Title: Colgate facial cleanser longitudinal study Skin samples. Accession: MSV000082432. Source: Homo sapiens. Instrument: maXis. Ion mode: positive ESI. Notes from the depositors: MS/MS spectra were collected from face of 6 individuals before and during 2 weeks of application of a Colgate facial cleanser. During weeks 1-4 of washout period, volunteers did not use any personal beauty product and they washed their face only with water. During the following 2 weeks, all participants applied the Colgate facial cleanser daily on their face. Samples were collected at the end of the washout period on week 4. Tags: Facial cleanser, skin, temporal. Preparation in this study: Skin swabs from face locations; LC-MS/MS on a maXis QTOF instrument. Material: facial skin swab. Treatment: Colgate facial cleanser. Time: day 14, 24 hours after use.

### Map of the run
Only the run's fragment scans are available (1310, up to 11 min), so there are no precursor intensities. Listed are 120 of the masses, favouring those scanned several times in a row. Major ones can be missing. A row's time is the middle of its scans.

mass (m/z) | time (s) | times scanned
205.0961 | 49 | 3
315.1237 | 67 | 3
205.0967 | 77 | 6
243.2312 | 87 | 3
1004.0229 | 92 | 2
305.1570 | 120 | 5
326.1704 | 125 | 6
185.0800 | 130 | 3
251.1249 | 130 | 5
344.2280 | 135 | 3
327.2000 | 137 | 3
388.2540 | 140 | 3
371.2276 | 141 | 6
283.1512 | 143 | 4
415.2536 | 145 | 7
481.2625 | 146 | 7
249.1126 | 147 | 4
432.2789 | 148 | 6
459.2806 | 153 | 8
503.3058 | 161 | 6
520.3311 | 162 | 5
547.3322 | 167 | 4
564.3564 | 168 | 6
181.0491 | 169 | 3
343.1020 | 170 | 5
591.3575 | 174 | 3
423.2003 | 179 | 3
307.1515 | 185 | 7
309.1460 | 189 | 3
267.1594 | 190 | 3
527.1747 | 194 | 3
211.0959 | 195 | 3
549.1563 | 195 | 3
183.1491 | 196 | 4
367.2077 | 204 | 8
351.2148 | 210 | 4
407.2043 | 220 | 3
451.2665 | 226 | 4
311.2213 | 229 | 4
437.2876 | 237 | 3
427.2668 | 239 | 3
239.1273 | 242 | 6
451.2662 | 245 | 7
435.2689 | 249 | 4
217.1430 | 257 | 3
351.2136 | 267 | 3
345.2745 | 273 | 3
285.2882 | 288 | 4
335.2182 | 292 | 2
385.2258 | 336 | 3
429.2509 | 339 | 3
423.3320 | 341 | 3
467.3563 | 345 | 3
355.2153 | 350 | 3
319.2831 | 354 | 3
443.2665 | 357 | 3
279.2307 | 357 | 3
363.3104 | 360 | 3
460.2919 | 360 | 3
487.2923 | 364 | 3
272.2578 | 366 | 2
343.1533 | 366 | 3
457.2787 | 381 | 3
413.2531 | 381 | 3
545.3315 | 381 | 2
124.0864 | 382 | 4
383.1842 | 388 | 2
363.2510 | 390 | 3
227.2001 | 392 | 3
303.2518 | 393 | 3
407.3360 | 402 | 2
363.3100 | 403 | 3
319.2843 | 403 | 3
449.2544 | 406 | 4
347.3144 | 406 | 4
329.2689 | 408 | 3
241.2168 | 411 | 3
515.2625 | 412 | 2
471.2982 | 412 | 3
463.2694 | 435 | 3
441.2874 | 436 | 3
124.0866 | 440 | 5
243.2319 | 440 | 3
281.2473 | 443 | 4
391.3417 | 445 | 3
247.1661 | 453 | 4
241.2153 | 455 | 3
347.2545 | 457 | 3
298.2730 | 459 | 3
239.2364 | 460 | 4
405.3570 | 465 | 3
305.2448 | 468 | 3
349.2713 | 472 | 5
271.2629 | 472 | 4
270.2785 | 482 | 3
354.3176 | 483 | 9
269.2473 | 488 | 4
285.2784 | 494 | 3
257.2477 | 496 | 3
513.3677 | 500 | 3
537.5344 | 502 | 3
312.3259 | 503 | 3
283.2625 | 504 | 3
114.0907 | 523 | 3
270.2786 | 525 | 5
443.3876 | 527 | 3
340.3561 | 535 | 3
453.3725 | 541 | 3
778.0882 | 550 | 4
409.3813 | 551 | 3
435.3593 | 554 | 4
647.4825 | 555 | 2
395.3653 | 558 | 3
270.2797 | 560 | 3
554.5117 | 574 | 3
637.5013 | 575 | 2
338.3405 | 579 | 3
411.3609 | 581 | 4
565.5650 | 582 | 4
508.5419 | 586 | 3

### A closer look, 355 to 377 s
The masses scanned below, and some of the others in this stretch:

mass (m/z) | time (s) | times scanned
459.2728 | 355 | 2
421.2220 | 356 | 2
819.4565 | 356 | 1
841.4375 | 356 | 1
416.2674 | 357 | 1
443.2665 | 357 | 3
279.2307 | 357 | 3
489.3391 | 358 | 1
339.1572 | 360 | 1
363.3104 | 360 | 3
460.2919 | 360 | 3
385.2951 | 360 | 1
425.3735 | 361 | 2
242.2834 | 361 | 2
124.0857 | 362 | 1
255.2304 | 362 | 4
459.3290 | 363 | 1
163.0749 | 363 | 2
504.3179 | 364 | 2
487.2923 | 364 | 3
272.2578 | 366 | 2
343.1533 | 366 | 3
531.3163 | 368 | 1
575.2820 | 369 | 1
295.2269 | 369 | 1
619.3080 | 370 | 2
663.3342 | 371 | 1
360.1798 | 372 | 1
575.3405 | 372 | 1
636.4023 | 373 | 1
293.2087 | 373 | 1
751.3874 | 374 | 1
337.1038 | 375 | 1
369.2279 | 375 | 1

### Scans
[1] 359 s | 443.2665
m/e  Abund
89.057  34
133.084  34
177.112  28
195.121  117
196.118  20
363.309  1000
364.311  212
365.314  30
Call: Likely CCCCCCCCCCCCOCCOCCOCCOCCOS(=O)(=O)O or a close isomer (C20H42O8S, [M+H]+). Estimated probability 0.75. Likely class: Organic sulfuric acids and derivatives.
Assigned peaks:
195.121 C12H19S+
363.309 C20H43O5+ loss of SO3

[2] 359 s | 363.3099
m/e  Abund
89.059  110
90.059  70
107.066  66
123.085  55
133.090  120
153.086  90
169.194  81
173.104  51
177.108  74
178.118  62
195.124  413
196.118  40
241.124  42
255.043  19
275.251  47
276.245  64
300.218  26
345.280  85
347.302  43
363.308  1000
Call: Tentatively 3,6,9,12-Tetraoxatetracosan-1-ol, CCCCCCCCCCCCOCCOCCOCCOCCO or a related isomer (C20H42O5, [M+H]+).

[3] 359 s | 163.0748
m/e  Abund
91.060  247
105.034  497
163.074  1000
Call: Tentative composition C10H11O2+. Estimated probability 0.62.
Chance of each structure for C10H10O2 [M+H]+:
Allyl benzoate, C=CCOC(=O)c1ccccc1: 14%
none of these: 86%
Assigned peaks:
105.034 C7H5O+ loss of C3H6O
163.074 precursor

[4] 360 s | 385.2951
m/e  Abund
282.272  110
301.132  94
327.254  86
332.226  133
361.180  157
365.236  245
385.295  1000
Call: Comes out with scan 2, and the two masses fit one molecule, C20H42O5, as [M+H]+ there and [M+Na]+ here. That would make the ion C20H42NaO5+.

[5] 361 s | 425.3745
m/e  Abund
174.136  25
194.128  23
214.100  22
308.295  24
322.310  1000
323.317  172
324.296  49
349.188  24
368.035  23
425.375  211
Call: Tentatively CCCCCCCCC=CCCCCCCCC(=O)NCCC[N+](C)(C)CC(=O)[O-] or a related isomer (C25H48N2O3, [M+H]+). Estimated probability 0.61.
Assigned peaks:
322.310 C21H40NO+
425.375 precursor

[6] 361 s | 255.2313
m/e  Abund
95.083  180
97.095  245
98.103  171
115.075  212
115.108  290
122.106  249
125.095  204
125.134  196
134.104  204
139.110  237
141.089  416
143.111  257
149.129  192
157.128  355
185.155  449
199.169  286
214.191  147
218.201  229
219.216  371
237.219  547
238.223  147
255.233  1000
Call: Ion formula C16H31O2+; adduct and structure open. A better scan would help confirm this. Some main peaks are unassigned, so the spectrum may be mixed.

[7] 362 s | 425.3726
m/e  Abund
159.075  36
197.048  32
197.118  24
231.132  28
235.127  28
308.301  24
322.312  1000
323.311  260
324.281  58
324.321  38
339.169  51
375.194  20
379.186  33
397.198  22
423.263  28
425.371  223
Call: Tentatively CCCCCCCCC=CCCCCCCCC(=O)NCCC[N+](C)(C)CC(=O)[O-] or a related isomer (C25H48N2O3, [M+H]+). Estimated probability 0.67.
Assigned peaks:
322.312 C21H40NO+
425.371 precursor

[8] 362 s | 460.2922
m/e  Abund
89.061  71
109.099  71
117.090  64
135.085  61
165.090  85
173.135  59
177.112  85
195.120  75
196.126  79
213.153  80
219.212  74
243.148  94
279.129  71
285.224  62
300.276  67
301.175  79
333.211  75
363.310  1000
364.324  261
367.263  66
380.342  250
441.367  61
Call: Comes out with scan 1, and the two masses fit one molecule, C20H42O8S, as [M+H]+ there and [M+NH4]+ here. Tentatively CCCCCCCCCCCCOCCOCCOCCOCCOS(=O)(=O)O or a related isomer (C20H42O8S, [M+NH4]+). Estimated probability 0.59. Likely class: Organic sulfuric acids and derivatives. A better scan would help confirm this.
Assigned peaks:
117.090 C6H13O2+
165.090 C10H13O2+
173.135 C10H21S+
177.112 C8H17O4+
195.120 C12H19S+
219.212 C16H27+
285.224 C17H33OS+
333.211 C17H33O4S+
363.310 C20H43O5+ loss of H3NO3S

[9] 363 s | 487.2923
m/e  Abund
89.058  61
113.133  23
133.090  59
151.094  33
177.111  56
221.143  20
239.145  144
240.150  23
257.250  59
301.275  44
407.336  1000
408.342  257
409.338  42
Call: Likely C12-alkyl-5-ethoxy-sulfate, CCCCCCCCCCCCOCCOCCOCCOCCOCCOS(=O)(=O)O or a close isomer (C22H46O9S, [M+H]+). Estimated probability 0.74. Likely class: Organic sulfuric acids and derivatives.
Assigned peaks:
89.058 C4H9O2+
177.111 C8H17O4+
239.145 C14H23OS+
301.275 C18H37O3+
407.336 C22H47O6+ loss of SO3

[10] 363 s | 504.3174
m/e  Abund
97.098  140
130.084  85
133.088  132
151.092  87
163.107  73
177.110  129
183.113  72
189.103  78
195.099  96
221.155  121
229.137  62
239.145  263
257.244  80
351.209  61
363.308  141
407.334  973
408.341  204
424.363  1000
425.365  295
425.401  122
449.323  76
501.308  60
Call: Elutes with scan 9, and together they fit one molecule, C22H46O9S, as [M+H]+ there and [M+NH4]+ here. So this ion is probably C22H50NO9S+.

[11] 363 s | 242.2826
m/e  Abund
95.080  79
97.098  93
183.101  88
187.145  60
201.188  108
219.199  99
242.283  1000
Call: Tentative composition C16H36N+.

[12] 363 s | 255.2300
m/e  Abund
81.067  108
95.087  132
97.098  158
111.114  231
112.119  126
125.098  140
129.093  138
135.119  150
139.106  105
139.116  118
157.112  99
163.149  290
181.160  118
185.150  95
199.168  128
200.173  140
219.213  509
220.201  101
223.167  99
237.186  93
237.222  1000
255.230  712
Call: C16H31O2+; most likely C16H30O2 as [M+H]+. No structure assigned.

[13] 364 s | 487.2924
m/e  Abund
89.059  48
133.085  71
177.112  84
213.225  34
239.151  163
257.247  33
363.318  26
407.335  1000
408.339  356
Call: Likely C12-alkyl-5-ethoxy-sulfate, CCCCCCCCCCCCOCCOCCOCCOCCOCCOS(=O)(=O)O or a close isomer (C22H46O9S, [M+H]+). Estimated probability 0.75. Likely class: Organic sulfuric acids and derivatives.
Assigned peaks:
89.059 C4H9O2+
133.085 C6H13O3+
177.112 C8H17O4+
407.335 C22H47O6+ loss of SO3

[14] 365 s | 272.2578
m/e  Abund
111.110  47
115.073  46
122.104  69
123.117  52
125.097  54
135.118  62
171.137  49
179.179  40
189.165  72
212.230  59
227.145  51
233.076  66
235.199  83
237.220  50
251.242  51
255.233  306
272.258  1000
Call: Ion formula C16H34NO2+; adduct and structure open.

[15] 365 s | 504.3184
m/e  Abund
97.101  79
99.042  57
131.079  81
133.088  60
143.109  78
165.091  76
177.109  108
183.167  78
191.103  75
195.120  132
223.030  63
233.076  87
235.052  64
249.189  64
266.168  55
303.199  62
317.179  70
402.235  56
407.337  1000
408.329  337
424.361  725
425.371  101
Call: Appears at about the same time as scan 9, and together they fit one molecule, C22H46O9S, as [M+H]+ there and [M+NH4]+ here. The ion is then C22H50NO9S+.
Assigned peaks:
97.101 C7H13+
165.091 C10H13O2+
195.120 C12H19S+
249.189 C13H29O2S+
407.337 C22H47O6+ loss of H3NO3S
408.329 C21H46NO6+ loss of CH4O3S

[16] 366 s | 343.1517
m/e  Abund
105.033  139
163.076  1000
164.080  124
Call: [M+H]+ of C20H22O5; best candidate, uncertain: Di(propylene glycol) dibenzoate, CC(COCC(C)OC(=O)c1ccccc1)OC(=O)c1ccccc1. Estimated probability 0.61. Likely class: Benzene and substituted derivatives.
Chance of each structure for C20H22O5 [M+H]+:
Di(propylene glycol) dibenzoate, CC(COCC(C)OC(=O)c1ccccc1)OC(=O)c1ccccc1: 61%
2-(2-benzoyloxypropoxy)propyl benzoate, CC(COC(=O)c1ccccc1)OCC(C)OC(=O)c1ccccc1: 11%
3-(3-benzoyloxypropoxy)propyl benzoate, O=C(OCCCOCCCOC(=O)c1ccccc1)c1ccccc1: 10%
2-(1-benzoyloxypropan-2-yloxy)propyl benzoate, CC(COC(=O)c1ccccc1)OC(C)COC(=O)c1ccccc1: 9%
none of these: 9%
Assigned peaks:
105.033 C7H5O+
163.076 C10H11O2+

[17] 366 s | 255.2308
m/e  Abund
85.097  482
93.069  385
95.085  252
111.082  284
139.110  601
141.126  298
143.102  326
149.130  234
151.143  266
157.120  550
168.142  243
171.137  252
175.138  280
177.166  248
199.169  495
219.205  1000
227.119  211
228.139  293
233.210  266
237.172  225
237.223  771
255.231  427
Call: Ion formula C16H31O2+; adduct and structure open. Some main peaks are unassigned, so the spectrum may be mixed.

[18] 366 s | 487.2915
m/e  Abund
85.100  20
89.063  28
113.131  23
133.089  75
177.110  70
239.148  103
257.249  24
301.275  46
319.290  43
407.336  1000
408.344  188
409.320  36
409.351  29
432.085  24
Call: Tentative composition C22H47O9S+. Another ion of the same compound would help confirm this. Estimated probability 0.70.
Assigned peaks:
177.110 C8H17O4+
301.275 C18H37O3+
407.336 C22H47O6+ loss of SO3

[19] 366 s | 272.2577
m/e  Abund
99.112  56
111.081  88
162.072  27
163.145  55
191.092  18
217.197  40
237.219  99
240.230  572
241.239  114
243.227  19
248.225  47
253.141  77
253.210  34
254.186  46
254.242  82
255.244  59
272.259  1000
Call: C16H34NO2+; most likely C16H33NO2 as [M+H]+. No structure assigned. Estimated probability 0.89.
Assigned peaks:
111.081 C7H11O+
240.230 C15H30NO+ loss of CH4O
272.259 precursor

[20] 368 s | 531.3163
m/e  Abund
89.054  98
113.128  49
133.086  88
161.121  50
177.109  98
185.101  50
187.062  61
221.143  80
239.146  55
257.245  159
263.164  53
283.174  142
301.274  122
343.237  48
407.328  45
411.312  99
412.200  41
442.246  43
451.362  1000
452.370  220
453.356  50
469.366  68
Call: Tentative composition C24H51O10S+. A better scan would help confirm this. Estimated probability 0.73.
Chance of each structure for C24H50O10S [M+H]+:
CCCCCCCCCCCCOCCOCCOCCOCCOCCOCCOS(=O)(=O)O: 24%
none of these: 76%
Assigned peaks:
133.086 C6H13O3+
239.146 C14H23OS+
263.164 C16H23O3+
301.274 C18H37O3+
451.362 C24H51O7+ loss of SO3

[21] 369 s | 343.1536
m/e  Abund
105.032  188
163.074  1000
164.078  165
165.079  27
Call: [M+H]+ of C20H22O5; best candidate, uncertain: Di(propylene glycol) dibenzoate, CC(COCC(C)OC(=O)c1ccccc1)OC(=O)c1ccccc1. A better scan would help confirm this. Estimated probability 0.51.
Chance of each structure for C20H22O5 [M+H]+:
Di(propylene glycol) dibenzoate, CC(COCC(C)OC(=O)c1ccccc1)OC(=O)c1ccccc1: 51%
2-(2-benzoyloxypropoxy)propyl benzoate, CC(COC(=O)c1ccccc1)OCC(C)OC(=O)c1ccccc1: 7%
3-(3-benzoyloxypropoxy)propyl benzoate, O=C(OCCCOCCCOC(=O)c1ccccc1)c1ccccc1: 6%
none of these: 36%
Assigned peaks:
163.074 C10H11O2+

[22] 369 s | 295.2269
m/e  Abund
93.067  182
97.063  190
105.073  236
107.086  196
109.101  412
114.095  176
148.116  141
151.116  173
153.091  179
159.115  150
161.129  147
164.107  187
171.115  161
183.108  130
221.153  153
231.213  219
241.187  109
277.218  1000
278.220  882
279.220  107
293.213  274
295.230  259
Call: Ion formula C18H31O3+; adduct and structure open.

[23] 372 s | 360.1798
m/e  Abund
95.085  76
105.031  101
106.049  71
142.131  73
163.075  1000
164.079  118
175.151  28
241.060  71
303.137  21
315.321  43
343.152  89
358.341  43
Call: Likely Di(propylene glycol) dibenzoate, CC(COCC(C)OC(=O)c1ccccc1)OC(=O)c1ccccc1 or a close isomer (C20H22O5, [M+NH4]+). Estimated probability 0.79. Likely class: Benzene and substituted derivatives. A better scan would help confirm this.
Chance of each structure for C20H22O5 [M+NH4]+:
Di(propylene glycol) dibenzoate, CC(COCC(C)OC(=O)c1ccccc1)OC(=O)c1ccccc1: 46%
2-(2-benzoyloxypropoxy)propyl benzoate, CC(COC(=O)c1ccccc1)OCC(C)OC(=O)c1ccccc1: 19%
2-(1-benzoyloxypropan-2-yloxy)propyl benzoate, CC(COC(=O)c1ccccc1)OC(C)COC(=O)c1ccccc1: 9%
3-(3-benzoyloxypropoxy)propyl benzoate, O=C(OCCCOCCCOC(=O)c1ccccc1)c1ccccc1: 8%
none of these: 18%
Assigned peaks:
95.085 C7H11+
163.075 C10H11O2+
343.152 C20H23O5+ loss of NH3

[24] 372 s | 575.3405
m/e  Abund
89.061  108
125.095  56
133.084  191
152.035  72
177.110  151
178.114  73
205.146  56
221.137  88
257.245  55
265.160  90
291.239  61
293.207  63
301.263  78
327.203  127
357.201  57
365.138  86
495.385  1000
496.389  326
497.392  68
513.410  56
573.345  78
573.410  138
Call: Tentative composition C26H55O11S+. A better scan would help confirm this. Estimated probability 0.72.
Chance of each structure for C26H54O11S [M+H]+:
CCCCCCCCCCCCOCCOCCOCCOCCOCCOCCOCCOS(=O)(=O)O: 24%
none of these: 76%
Assigned peaks:
89.061 C4H9O2+
125.095 C8H13O+
327.203 C14H31O8+
495.385 C26H55O8+ loss of SO3

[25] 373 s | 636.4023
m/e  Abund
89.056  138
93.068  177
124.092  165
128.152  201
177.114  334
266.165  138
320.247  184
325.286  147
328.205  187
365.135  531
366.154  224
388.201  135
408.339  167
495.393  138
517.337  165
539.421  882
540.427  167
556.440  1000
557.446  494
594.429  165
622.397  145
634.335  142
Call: Tentative composition C28H62NO12S+. A better scan would help confirm this.

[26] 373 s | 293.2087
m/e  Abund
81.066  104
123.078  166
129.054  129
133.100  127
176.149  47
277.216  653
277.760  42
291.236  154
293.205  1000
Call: Ranked ion formulas (unconfirmed): C18H29O3+ 0.20. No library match.

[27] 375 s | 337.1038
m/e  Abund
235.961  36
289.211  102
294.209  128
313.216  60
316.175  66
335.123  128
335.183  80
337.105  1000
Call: Tentative composition C18H18NaO5+. Another ion of the same compound would help confirm this.

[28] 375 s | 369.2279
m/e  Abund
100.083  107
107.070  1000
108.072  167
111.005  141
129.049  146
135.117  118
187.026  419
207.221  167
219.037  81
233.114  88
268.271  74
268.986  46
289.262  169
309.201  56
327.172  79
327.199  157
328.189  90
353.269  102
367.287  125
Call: C17H37O6S+; most likely C17H36O6S as [M+H]+. No structure assigned. Estimated probability 0.78. Likely class: Organic sulfuric acids and derivatives. A better scan would help confirm this.
Chance of each structure for C17H36O6S [M+H]+:
2-(2-tridecoxyethoxy)ethyl hydrogen sulfate, CCCCCCCCCCCCCOCCOCCOS(=O)(=O)O: 33%
2-(2-tridecan-2-yloxyethoxy)ethyl hydrogen sulfate, CCCCCCCCCCCC(C)OCCOCCOS(=O)(=O)O: 9%
none of these: 58%
Assigned peaks:
107.070 C4H11O3+
135.117 C10H15+
187.026 C4H11O6S+

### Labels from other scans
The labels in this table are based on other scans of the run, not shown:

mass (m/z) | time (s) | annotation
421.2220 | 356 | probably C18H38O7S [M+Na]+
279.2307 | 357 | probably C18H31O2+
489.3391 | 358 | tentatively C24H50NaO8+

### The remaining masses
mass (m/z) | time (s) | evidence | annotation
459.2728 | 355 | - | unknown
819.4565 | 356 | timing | probably [2M+Na]+ of the molecule that gives 421.2220 (C18H38O7S)
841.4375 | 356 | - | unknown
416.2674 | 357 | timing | probably [M+NH4]+ of the molecule that gives 421.2220 (C18H38O7S)
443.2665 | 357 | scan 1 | likely CCCCCCCCCCCCOCCOCCOCCOCCOS(=O)(=O)O or an isomer, C20H42O8S [M+H]+, usually a lab contaminant
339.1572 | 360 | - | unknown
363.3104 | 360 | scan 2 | tentatively 3,6,9,12-Tetraoxatetracosan-1-ol or an isomer, C20H42O5 [M+H]+, usually a lab contaminant
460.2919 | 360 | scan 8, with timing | probably [M+NH4]+ of the molecule that gives 443.2665 (likely CCCCCCCCCCCCOCCOCCOCCOCCOS(=O)(=O)O or an isomer), usually a lab contaminant
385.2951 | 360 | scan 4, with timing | probably [M+Na]+ of the molecule that gives 363.3104 (tentatively 3,6,9,12-Tetraoxatetracosan-1-ol or an isomer), usually a lab contaminant
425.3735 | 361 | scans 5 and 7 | tentatively CCCCCCCCC=CCCCCCCCC(=O)NCCC[N+](C)(C)CC(=O)[O-] or an isomer, C25H48N2O3 [M+H]+, usually a lab contaminant
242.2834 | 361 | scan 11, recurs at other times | tentatively C16H36N+ (perhaps background, or a peak's tail)
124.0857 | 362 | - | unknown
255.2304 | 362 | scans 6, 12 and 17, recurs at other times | probably C16H30O2 [M+H]+ (perhaps background, or a peak's tail)
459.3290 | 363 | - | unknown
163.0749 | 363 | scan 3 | tentatively C10H11O2+
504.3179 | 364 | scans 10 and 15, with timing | probably [M+NH4]+ of the molecule that gives 487.2923 (likely C12-alkyl-5-ethoxy-sulfate or an isomer), usually a lab contaminant
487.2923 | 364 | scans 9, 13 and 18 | likely C12-alkyl-5-ethoxy-sulfate or an isomer, C22H46O9S [M+H]+, usually a lab contaminant
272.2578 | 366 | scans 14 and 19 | probably C16H33NO2 [M+H]+
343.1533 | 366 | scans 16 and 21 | tentatively Di(propylene glycol) dibenzoate, C20H22O5 [M+H]+, usually a lab contaminant
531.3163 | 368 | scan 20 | tentatively C24H51O10S+
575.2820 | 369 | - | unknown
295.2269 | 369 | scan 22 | probably C18H31O3+
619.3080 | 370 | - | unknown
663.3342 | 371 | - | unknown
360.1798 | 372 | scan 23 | likely Di(propylene glycol) dibenzoate or an isomer, C20H22O5 [M+NH4]+, usually a lab contaminant
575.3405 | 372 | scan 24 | tentatively C26H55O11S+
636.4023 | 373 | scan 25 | tentatively C28H62NO12S+
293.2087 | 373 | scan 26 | unknown
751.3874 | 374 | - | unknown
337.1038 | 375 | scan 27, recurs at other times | tentatively C18H18NaO5+ (perhaps background, or a peak's tail)
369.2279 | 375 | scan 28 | probably C17H36O6S [M+H]+, in a PEG-type series, so probably a contaminant

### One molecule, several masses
- At 356 s, 3 masses probably come from one molecule, C18H38O7S: 421.2220 [M+Na]+, 416.2674 [M+NH4]+ and 819.4565 [2M+Na]+.
- At 357 s, 2 masses probably come from one molecule, likely CCCCCCCCCCCCOCCOCCOCCOCCOS(=O)(=O)O or an isomer (C20H42O8S), usually a lab contaminant: 443.2665 [M+H]+ and 460.2919 [M+NH4]+.
- At 360 s, 2 masses probably come from one molecule, tentatively 3,6,9,12-Tetraoxatetracosan-1-ol or an isomer (C20H42O5), usually a lab contaminant: 363.3104 [M+H]+ and 385.2951 [M+Na]+.
- At 364 s, 2 masses probably come from one molecule, likely C12-alkyl-5-ethoxy-sulfate or an isomer (C22H46O9S), usually a lab contaminant: 487.2923 [M+H]+ and 504.3179 [M+NH4]+.